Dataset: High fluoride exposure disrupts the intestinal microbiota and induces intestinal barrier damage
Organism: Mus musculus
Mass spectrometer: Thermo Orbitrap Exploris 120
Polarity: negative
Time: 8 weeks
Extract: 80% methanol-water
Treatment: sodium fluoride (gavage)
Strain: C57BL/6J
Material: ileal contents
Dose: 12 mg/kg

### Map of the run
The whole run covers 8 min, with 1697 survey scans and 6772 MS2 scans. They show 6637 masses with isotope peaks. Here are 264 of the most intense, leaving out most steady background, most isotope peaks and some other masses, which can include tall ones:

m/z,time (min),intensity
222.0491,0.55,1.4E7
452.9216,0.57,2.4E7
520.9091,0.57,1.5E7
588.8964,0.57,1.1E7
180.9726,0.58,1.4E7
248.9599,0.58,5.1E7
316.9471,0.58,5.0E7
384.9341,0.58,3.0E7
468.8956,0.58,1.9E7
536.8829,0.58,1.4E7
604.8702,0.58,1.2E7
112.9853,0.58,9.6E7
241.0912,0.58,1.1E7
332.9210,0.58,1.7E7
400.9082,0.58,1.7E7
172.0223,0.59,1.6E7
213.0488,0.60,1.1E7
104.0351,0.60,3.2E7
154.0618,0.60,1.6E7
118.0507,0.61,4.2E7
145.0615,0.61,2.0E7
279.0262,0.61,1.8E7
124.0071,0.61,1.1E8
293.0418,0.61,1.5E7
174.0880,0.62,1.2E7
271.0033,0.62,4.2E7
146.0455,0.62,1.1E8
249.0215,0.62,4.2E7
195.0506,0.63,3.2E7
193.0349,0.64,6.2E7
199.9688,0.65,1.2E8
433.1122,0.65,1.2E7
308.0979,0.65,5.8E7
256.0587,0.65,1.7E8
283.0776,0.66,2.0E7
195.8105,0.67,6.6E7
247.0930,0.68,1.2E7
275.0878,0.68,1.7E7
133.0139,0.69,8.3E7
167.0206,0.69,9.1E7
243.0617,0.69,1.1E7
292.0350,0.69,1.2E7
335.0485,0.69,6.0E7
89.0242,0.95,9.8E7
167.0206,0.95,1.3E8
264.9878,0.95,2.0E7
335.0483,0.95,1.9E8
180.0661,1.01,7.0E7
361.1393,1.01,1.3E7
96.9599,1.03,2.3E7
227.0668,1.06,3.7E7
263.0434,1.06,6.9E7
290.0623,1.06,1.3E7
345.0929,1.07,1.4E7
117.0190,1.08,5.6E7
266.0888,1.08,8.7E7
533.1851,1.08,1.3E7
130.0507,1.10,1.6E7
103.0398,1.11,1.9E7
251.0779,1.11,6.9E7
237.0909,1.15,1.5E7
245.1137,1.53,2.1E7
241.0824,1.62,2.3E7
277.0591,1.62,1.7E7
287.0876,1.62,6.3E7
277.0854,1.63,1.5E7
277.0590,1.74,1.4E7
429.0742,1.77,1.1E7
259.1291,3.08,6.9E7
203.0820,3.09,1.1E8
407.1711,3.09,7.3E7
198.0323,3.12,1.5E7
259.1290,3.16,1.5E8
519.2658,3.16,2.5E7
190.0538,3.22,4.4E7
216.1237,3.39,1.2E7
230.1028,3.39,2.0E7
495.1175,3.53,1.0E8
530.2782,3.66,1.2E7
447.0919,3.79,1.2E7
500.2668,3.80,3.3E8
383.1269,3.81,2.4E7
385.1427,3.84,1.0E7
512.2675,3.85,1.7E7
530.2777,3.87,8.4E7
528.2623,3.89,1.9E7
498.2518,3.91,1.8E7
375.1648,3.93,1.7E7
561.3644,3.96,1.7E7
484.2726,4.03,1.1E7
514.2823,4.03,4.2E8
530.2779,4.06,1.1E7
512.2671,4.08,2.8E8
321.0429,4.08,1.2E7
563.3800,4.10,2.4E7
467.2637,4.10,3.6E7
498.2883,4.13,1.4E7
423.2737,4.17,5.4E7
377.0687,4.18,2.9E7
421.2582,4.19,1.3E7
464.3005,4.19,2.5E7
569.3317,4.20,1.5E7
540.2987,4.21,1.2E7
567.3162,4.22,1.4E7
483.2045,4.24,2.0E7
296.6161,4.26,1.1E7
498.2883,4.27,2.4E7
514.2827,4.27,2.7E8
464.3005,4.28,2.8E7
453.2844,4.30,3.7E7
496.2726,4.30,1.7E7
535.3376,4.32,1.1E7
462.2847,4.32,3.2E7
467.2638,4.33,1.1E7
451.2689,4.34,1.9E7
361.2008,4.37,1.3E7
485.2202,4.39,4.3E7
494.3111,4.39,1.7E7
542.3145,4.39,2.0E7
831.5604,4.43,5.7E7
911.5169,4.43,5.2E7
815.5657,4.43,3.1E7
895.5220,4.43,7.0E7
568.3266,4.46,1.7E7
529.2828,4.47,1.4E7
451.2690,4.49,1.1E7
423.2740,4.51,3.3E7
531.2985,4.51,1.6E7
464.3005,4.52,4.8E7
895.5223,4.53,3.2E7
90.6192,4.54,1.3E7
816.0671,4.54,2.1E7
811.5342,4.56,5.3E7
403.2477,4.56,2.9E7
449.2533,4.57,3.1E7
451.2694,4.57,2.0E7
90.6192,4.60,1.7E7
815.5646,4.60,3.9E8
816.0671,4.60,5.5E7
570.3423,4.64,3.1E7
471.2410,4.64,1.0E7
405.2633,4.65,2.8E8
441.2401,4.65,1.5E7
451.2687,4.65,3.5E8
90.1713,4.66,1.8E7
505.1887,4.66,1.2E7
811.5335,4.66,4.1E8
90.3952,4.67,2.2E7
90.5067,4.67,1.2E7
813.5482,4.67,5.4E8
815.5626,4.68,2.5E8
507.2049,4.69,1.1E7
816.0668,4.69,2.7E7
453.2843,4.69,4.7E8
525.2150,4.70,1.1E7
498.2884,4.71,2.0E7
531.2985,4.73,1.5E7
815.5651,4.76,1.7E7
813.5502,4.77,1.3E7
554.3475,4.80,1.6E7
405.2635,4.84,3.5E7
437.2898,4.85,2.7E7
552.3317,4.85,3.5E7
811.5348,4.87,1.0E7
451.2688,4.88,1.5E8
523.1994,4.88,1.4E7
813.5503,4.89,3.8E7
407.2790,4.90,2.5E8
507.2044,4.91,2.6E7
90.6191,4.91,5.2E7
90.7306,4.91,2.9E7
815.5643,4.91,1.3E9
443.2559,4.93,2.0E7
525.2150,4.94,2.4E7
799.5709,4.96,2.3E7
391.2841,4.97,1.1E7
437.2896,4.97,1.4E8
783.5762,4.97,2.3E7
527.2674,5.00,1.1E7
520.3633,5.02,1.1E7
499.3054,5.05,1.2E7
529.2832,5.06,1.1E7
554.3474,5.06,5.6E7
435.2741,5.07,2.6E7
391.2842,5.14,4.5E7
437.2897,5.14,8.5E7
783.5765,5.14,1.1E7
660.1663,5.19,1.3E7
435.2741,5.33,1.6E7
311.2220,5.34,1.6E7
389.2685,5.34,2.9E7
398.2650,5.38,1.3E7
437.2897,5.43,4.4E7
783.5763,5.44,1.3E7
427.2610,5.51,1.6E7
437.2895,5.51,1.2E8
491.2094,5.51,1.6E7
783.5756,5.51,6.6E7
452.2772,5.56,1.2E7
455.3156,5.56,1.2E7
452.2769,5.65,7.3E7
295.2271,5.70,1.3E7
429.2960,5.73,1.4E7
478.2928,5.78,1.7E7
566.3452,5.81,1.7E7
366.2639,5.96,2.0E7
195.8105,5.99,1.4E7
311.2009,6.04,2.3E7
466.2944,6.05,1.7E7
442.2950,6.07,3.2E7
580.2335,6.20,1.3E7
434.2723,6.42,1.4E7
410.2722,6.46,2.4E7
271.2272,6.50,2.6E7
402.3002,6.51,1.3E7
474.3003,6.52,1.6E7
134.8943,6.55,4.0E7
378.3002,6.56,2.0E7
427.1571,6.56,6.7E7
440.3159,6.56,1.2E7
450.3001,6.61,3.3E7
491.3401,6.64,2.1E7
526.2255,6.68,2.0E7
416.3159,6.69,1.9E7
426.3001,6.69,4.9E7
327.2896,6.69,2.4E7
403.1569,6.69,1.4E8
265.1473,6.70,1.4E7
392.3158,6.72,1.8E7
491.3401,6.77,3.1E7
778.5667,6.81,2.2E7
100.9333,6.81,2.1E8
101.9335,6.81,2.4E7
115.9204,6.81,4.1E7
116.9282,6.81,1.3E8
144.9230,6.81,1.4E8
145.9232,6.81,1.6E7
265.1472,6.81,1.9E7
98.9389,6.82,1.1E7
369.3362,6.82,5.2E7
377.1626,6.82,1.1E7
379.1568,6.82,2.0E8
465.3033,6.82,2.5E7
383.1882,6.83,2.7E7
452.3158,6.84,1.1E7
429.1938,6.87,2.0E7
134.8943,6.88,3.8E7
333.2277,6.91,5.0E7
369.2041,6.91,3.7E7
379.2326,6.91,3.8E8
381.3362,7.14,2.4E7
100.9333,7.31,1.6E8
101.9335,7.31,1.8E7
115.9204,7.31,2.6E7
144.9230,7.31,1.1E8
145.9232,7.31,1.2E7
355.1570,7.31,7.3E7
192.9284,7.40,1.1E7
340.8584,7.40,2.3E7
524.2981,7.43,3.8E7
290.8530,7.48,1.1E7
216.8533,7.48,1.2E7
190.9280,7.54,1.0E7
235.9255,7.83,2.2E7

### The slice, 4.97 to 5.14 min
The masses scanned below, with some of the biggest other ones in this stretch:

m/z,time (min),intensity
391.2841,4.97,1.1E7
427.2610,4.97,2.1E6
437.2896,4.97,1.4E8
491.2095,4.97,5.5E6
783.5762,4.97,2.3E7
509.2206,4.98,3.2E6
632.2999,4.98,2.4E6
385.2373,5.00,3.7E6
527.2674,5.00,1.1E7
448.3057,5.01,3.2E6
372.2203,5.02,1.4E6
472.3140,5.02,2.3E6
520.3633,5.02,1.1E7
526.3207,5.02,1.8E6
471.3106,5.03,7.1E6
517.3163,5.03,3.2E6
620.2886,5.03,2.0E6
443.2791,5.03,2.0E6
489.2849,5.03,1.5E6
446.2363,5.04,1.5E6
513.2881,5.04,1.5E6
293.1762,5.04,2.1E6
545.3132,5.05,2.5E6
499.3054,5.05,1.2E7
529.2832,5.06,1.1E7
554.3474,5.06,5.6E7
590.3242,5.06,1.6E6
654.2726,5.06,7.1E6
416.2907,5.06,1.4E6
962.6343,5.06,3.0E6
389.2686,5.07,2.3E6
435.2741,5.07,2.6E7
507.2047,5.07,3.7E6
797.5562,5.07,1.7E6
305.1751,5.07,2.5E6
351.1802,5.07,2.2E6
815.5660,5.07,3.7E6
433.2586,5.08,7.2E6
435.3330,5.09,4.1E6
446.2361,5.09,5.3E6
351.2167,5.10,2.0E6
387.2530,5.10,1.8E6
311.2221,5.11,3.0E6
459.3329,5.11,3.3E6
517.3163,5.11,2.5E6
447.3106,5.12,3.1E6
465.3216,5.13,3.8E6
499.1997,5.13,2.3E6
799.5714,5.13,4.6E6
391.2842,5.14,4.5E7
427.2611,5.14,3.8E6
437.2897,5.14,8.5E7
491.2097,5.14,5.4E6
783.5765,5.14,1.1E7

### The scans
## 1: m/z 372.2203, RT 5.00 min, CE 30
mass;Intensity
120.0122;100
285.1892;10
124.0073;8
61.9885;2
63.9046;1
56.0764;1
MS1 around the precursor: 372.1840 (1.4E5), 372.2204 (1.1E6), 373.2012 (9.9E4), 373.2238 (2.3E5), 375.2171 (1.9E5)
Formula candidates: C19H34NO4S-, score 0.86. If right, neutral C19H35NO4S, [M-H]-. Under C19H34NO4S-: fragments: 285.1892 C16H29O2S-, 124.0073 C2H6NO3S-, 120.0122 C3H6NO2S-.

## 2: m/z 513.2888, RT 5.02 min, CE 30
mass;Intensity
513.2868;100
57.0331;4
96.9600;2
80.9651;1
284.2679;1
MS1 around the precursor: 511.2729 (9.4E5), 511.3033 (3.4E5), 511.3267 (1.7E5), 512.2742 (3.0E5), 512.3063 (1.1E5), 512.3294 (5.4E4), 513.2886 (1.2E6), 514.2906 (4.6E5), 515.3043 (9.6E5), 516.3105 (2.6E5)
Tentative composition C27H45O7S-.

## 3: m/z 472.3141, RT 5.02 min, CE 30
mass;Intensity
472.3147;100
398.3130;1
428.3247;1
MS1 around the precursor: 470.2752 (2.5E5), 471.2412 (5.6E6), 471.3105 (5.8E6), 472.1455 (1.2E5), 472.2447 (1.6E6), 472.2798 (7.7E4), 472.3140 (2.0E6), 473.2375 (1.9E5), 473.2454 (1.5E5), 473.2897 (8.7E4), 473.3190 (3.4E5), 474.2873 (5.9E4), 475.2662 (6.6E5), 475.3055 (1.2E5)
Tentative composition C29H43O5-. The selected precursor is its M+1 isotope peak.

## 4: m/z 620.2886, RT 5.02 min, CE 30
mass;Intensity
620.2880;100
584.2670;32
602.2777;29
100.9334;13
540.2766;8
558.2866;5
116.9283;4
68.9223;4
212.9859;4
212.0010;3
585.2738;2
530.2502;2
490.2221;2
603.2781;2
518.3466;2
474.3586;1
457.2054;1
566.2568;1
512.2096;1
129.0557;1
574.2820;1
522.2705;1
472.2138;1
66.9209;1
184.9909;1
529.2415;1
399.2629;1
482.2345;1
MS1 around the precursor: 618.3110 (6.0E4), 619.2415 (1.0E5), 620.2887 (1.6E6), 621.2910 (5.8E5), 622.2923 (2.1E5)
Mass differences fit H2O to 602.2777, 2 H2O to 584.2670.

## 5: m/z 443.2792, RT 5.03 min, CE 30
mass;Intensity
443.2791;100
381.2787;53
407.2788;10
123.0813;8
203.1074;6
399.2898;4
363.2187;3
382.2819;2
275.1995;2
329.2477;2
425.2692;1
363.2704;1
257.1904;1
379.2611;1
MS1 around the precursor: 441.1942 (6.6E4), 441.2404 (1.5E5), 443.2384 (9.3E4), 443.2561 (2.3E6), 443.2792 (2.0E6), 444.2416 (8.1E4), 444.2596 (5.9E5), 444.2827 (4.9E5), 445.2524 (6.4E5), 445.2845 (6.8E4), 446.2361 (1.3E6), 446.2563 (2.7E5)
Likely formula C27H40O5 ([M-H]-, ion C27H39O5-). Class: Steroids and steroid derivatives.
Annotated peaks:
- m/z 123.0813 C8H11O-
- m/z 203.1074 C13H15O2-
- m/z 381.2787 C26H37O2- (loss of CH2O3)
- m/z 399.2898 C26H39O3- (loss of CO2)
- m/z 443.2791 precursor
Ranked candidates for C27H40O5 [M-H]-:
- 17% CC(=CCCC(C)C1CCC2C3C(O)CC4=CC(=O)CCC4(C)C3CC(O)C12C)C(=O)O (in silico)
- 83% not listed

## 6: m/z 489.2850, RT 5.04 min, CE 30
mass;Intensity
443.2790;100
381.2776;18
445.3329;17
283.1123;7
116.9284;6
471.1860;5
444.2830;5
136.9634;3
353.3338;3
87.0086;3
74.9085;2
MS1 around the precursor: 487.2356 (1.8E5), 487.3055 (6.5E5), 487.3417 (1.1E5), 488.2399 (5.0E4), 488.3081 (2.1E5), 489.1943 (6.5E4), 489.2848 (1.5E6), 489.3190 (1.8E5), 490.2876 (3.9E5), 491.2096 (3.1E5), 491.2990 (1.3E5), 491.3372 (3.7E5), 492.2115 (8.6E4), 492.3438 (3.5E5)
Comes out with scan 5, and together they fit one molecule, C27H40O5, as [M-H]- there and [M+HCOO]- here. That would make the ion C28H41O7-.
Annotated peaks:
- m/z 443.2790 C27H39O5- (loss of CH2O2)

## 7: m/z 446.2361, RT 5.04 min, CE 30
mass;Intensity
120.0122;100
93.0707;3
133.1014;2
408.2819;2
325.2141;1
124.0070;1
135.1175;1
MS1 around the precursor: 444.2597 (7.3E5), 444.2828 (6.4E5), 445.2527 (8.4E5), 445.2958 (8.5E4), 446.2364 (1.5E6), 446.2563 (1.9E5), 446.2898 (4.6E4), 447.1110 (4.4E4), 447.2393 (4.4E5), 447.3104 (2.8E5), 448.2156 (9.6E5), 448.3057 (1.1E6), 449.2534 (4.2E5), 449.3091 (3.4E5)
Formula candidates: C25H36NO4S-, score 0.64. If right, neutral C25H37NO4S, [M-H]-.

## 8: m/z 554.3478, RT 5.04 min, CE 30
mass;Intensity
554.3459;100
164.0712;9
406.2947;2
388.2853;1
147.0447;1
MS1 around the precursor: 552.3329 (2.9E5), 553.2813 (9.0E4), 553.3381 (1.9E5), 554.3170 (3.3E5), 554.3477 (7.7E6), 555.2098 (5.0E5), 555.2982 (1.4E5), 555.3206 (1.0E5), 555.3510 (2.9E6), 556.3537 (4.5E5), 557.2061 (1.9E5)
The ion is C33H48NO6-. Class: Steroids and steroid derivatives.
Annotated peaks:
- m/z 147.0447 C9H7O2-
- m/z 164.0712 C9H10NO2-
- m/z 388.2853 C24H38NO3-
- m/z 406.2947 C24H40NO4-
- m/z 554.3459 precursor

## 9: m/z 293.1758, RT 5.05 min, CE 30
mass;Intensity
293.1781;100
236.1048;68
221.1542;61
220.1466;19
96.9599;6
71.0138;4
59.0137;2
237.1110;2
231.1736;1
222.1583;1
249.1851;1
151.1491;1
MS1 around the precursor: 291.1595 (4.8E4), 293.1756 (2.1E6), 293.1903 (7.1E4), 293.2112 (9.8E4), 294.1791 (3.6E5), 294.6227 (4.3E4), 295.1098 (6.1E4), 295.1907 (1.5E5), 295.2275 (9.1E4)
Formula candidates: C17H25O4-, score 0.69. Under C17H25O4-: fragments: 221.1542 C14H21O2-, 71.0138 C3H3O2-.

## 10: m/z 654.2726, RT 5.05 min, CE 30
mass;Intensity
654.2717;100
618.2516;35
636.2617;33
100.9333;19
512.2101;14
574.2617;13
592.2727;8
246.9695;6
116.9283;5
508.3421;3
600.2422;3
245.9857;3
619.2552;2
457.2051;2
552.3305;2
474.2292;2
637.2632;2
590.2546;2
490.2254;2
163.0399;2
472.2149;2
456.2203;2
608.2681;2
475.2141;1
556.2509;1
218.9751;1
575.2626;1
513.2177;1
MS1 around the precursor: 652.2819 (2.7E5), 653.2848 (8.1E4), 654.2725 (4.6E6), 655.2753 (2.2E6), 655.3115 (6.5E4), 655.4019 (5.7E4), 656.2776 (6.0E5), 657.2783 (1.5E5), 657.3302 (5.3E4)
Mass differences fit H2O to 636.2617, 2 H2O to 618.2516.

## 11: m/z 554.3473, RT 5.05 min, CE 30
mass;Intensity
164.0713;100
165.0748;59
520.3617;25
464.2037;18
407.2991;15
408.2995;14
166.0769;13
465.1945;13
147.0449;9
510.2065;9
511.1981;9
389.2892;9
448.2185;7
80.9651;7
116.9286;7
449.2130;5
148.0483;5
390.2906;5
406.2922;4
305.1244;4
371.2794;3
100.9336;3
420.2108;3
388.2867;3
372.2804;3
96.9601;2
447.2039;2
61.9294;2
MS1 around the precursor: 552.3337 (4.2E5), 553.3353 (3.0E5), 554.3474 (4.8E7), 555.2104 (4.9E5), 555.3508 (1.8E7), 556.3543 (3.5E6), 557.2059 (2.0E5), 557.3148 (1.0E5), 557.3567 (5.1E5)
The ion is C33H48NO6-.

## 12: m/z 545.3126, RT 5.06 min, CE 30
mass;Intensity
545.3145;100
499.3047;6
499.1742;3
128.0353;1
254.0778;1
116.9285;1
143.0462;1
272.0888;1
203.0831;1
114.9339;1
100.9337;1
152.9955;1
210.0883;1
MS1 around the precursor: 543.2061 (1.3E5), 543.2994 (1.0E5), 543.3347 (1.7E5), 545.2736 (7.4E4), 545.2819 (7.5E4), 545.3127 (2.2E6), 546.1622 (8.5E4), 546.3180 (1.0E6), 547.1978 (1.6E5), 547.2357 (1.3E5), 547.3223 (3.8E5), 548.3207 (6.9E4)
No confident match or formula.

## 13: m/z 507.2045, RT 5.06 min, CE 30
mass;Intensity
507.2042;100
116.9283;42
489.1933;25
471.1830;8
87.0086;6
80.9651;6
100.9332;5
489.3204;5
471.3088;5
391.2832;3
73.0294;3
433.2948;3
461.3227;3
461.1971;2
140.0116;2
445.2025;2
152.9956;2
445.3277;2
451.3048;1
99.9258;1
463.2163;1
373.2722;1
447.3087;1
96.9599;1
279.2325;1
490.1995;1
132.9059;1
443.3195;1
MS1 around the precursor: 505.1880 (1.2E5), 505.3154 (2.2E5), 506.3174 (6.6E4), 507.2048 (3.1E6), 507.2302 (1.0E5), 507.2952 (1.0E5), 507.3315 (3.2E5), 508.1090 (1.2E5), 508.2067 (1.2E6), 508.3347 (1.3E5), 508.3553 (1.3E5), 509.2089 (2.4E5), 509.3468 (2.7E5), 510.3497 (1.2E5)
Mass differences fit H2O to 489.1933, 2 H2O to 471.1830.

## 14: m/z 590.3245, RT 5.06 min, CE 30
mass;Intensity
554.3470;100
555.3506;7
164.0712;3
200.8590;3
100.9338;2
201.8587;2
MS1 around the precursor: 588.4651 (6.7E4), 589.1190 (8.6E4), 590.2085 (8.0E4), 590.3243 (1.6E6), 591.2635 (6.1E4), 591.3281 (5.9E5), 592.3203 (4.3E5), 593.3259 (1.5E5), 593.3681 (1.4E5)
Likely Phe-CA, CC(CCC(=O)NC(Cc1ccccc1)C(=O)O)C1CCC2C3C(O)CC4CC(O)CCC4(C)C3CC(O)C12C or a close isomer (C33H49NO6, [M+Cl]-).
Annotated peaks:
- m/z 554.3470 C33H48NO6- (loss of HCl)
Ranked candidates for C33H49NO6 [M+Cl]-:
- 31% Phe-CA, CC(CCC(=O)NC(Cc1ccccc1)C(=O)O)C1CCC2C3C(O)CC4CC(O)CCC4(C)C3CC(O)C12C
- 69% not listed

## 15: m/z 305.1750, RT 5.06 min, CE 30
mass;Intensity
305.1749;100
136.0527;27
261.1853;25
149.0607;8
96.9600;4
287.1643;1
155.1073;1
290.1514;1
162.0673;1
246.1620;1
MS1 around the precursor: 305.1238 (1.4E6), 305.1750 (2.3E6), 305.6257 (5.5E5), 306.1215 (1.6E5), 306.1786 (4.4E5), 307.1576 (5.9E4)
The ion is C18H25O4-.
Annotated peaks:
- m/z 136.0527 C8H8O2-•
- m/z 149.0607 C9H9O2-
- m/z 261.1853 C17H25O2- (loss of CO2)
- m/z 287.1643 C18H23O3- (loss of H2O)
- m/z 305.1749 precursor

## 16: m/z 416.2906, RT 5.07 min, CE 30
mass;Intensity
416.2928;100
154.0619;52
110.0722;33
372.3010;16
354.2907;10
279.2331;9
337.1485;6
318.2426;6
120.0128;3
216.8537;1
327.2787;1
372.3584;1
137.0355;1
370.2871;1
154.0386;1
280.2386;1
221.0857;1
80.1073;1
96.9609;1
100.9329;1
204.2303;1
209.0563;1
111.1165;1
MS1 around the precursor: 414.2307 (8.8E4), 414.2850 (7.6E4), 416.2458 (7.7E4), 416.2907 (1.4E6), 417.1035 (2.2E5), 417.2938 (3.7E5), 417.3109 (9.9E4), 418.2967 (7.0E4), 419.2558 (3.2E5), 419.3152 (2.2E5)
Likely formula C24H39N3O3 ([M-H]-, ion C24H38N3O3-). Class: Carboxylic acids and derivatives.
Annotated peaks:
- m/z 110.0722 C5H8N3-
- m/z 154.0619 C6H8N3O2-
- m/z 279.2331 C18H31O2-
- m/z 318.2426 C20H32NO2- (loss of C4H6N2O)
- m/z 354.2907 C23H36N3- (loss of CH2O3)
- m/z 372.3010 C23H38N3O- (loss of CO2)
- m/z 416.2928 precursor
Ranked candidates for C24H39N3O3 [M-H]-:
- 17% His-C18:2, CCCCCC=CCC=CCCCCCCCC(=O)NC(Cc1ncc[nH]1)C(=O)O
- 83% not listed

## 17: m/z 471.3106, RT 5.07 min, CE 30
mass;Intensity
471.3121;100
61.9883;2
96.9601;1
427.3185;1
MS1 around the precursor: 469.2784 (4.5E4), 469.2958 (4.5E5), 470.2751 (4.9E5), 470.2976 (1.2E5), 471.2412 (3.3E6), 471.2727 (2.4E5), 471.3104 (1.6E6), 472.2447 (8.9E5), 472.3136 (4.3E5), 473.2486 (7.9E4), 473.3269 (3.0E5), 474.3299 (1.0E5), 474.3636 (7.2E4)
Tentative composition C29H43O5-. A better scan would help confirm this. The spectrum may be mixed.

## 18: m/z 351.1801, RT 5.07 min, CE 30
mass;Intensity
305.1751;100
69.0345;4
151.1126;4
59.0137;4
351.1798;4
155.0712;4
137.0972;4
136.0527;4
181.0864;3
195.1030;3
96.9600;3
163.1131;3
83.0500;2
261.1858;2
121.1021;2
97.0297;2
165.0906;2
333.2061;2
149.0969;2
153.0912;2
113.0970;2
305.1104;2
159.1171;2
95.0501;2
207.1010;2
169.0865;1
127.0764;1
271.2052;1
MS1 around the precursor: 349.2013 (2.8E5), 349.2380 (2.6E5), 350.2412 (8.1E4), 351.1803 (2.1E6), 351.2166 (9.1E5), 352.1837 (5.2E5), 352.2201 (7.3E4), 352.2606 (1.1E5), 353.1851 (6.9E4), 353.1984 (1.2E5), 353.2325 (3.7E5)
The ion is C19H27O6-.
Annotated peaks:
- m/z 59.0137 C2H3O2-
- m/z 69.0345 C4H5O-
- m/z 151.1126 C10H15O-
- m/z 305.1751 C18H25O4- (loss of CH2O2)
- m/z 351.1798 precursor

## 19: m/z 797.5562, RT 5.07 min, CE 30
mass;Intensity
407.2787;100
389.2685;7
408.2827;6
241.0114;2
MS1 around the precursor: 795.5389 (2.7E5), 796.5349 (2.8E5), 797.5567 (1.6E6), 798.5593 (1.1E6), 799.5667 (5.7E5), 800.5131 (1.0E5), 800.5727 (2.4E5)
[M-H]- of C48H78O9; a weak lead is CC(CCC(=O)OC1CCC2(C)C(C1)CC(O)C1C2CC(O)C2(C)C(C(C)CCC(=O)O)CCC12)C1CCC2C3C(O)CC4CC(O)CCC4(C)C3CC(O)C12C or something close to it. Class: Steroids and steroid derivatives.
Annotated peaks:
- m/z 389.2685 C24H37O4-
- m/z 407.2787 C24H39O5-
Ranked candidates for C48H78O9 [M-H]-:
- 38% CC(CCC(=O)OC1CCC2(C)C(C1)CC(O)C1C2CC(O)C2(C)C(C(C)CCC(=O)O)CCC12)C1CCC2C3C(O)CC4CC(O)CCC4(C)C3CC(O)C12C
- 25% CC(CCC(=O)OC(=O)CCC(C)C1CCC2C3C(O)CC4CC(O)CCC4(C)C3CC(O)C12C)C1CCC2C3C(O)CC4CC(O)CCC4(C)C3CC(O)C12C
- 37% not listed

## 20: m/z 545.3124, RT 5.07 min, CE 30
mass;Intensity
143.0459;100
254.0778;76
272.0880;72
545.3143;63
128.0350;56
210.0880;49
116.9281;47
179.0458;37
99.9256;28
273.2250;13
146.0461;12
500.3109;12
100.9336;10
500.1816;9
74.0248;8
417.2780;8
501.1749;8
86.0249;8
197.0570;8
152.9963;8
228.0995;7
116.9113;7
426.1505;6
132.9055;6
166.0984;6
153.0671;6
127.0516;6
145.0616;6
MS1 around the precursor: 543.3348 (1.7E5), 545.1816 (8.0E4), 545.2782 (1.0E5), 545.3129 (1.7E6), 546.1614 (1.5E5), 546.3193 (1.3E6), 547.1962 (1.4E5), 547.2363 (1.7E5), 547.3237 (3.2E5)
Unassigned.

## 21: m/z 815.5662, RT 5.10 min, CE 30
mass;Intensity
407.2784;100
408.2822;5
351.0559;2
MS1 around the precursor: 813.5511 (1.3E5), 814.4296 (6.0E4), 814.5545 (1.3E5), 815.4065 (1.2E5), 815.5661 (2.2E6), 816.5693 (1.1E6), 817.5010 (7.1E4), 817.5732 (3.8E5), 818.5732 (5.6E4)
The ion is C48H79O10-. A better scan would help confirm this.
Annotated peaks:
- m/z 407.2784 C24H39O5-

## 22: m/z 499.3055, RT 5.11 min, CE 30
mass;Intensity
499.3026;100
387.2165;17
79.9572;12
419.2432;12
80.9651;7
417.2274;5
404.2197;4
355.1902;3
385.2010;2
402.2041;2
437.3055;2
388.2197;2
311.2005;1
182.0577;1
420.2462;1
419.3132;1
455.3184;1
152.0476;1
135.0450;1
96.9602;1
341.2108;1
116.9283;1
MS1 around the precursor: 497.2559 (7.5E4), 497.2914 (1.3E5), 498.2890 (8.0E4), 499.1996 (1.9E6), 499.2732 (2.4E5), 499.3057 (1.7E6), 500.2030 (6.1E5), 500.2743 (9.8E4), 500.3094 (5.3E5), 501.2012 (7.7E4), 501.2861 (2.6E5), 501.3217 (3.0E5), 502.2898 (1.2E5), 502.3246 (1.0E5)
The ion is C30H43O6-. A better scan would help confirm this. The spectrum may be mixed.
Annotated peaks:
- m/z 311.2005 C21H27O2-
- m/z 355.1902 C22H27O4-
- m/z 385.2010 C23H29O5-
- m/z 387.2165 C23H31O5-
- m/z 404.2197 C23H32O6-•
- m/z 417.2274 C24H33O6- (loss of C6H10)
- m/z 419.2432 C24H35O6- (loss of C6H8)
- m/z 437.3055 C29H41O3- (loss of CH2O3)
- m/z 499.3026 precursor

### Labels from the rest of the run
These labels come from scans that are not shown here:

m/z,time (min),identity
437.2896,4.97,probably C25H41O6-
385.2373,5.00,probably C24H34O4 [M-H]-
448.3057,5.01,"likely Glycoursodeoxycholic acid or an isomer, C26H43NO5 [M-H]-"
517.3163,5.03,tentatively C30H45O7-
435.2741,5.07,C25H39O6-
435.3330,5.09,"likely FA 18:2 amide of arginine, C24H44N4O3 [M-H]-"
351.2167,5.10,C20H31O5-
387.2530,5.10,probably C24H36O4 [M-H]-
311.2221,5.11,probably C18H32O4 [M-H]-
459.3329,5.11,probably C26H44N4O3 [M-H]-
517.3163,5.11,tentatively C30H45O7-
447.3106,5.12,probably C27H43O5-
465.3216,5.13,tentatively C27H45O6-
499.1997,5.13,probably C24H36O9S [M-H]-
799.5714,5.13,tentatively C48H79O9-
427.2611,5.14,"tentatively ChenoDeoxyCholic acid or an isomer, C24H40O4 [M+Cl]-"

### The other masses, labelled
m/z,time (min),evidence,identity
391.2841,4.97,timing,probably [M-H]- of the molecule that gives 437.2896 (C24H40O4)
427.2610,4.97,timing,probably [M+Cl]- of the molecule that gives 437.2896 (C24H40O4)
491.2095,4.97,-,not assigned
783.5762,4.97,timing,probably [2M-H]- of the molecule that gives 437.2896 (C24H40O4)
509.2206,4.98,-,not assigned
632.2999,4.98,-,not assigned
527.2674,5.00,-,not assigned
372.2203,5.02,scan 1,not assigned
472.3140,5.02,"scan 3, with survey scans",probably an isotope peak of 471.3106
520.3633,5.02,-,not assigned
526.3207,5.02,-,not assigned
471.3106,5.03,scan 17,tentatively C29H43O5- (the spectrum may be mixed)
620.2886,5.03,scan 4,not assigned
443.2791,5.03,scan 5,probably C27H40O5 [M-H]-
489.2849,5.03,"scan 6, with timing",probably [M+HCOO]- of the molecule that gives 443.2791 (C27H40O5)
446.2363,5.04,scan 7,not assigned
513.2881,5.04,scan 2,tentatively C27H45O7S-
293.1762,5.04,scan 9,not assigned
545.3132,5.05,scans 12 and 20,not assigned
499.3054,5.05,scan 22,probably C30H43O6- (the spectrum may be mixed)
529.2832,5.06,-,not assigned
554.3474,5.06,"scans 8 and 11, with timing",probably [M-H]- of the molecule that gives 590.3242 (likely Phe-CA or an isomer)
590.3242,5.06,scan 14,"likely Phe-CA or an isomer, C33H49NO6 [M+Cl]-"
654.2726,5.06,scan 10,not assigned
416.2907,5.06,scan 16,probably C24H39N3O3 [M-H]-
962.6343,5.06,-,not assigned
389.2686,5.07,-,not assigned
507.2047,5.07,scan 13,not assigned
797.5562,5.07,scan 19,"tentatively CC(CCC(=O)OC1CCC2(C)C(C1)CC(O)C1C2CC(O)C2(C)C(C(C)CCC(=O)O)CCC12)C1CCC2C3C(O)CC4CC(O)CCC4(C)C3CC(O)C12C or an isomer, C48H78O9 [M-H]-"
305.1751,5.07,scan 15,C18H25O4-
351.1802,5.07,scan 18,C19H27O6-
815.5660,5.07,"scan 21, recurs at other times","probably C48H79O10- (perhaps background, or a peak's tail)"
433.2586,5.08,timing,probably [M+HCOO]- of the molecule that gives 387.2530 (C24H36O4)
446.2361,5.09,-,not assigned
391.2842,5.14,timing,probably [M-H]- of the molecule that gives 427.2611 (tentatively ChenoDeoxyCholic acid or an isomer)
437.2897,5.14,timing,probably [M+HCOO]- of the molecule that gives 427.2611 (tentatively ChenoDeoxyCholic acid or an isomer)
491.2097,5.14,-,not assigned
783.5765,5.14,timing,probably [2M-H]- of the molecule that gives 427.2611 (tentatively ChenoDeoxyCholic acid or an isomer)

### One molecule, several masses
- At 4.97 min, 4 masses probably come from one molecule, C24H40O4: 437.2896 [M+HCOO]-, 391.2841 [M-H]-, 427.2610 [M+Cl]- and 783.5762 [2M-H]-.
- At 5.03 min, 2 masses probably come from one molecule, C27H40O5: 443.2791 [M-H]- and 489.2849 [M+HCOO]-.
- At 5.06 min, 2 masses probably come from one molecule, likely Phe-CA or an isomer (C33H49NO6): 590.3242 [M+Cl]- and 554.3474 [M-H]-.
- At 5.10 min, 2 masses probably come from one molecule, C24H36O4: 387.2530 [M-H]- and 433.2586 [M+HCOO]-.
- At 5.14 min, 4 masses probably come from one molecule, tentatively ChenoDeoxyCholic acid or an isomer (C24H40O4): 427.2611 [M+Cl]-, 391.2842 [M-H]-, 437.2897 [M+HCOO]- and 783.5765 [2M-H]-.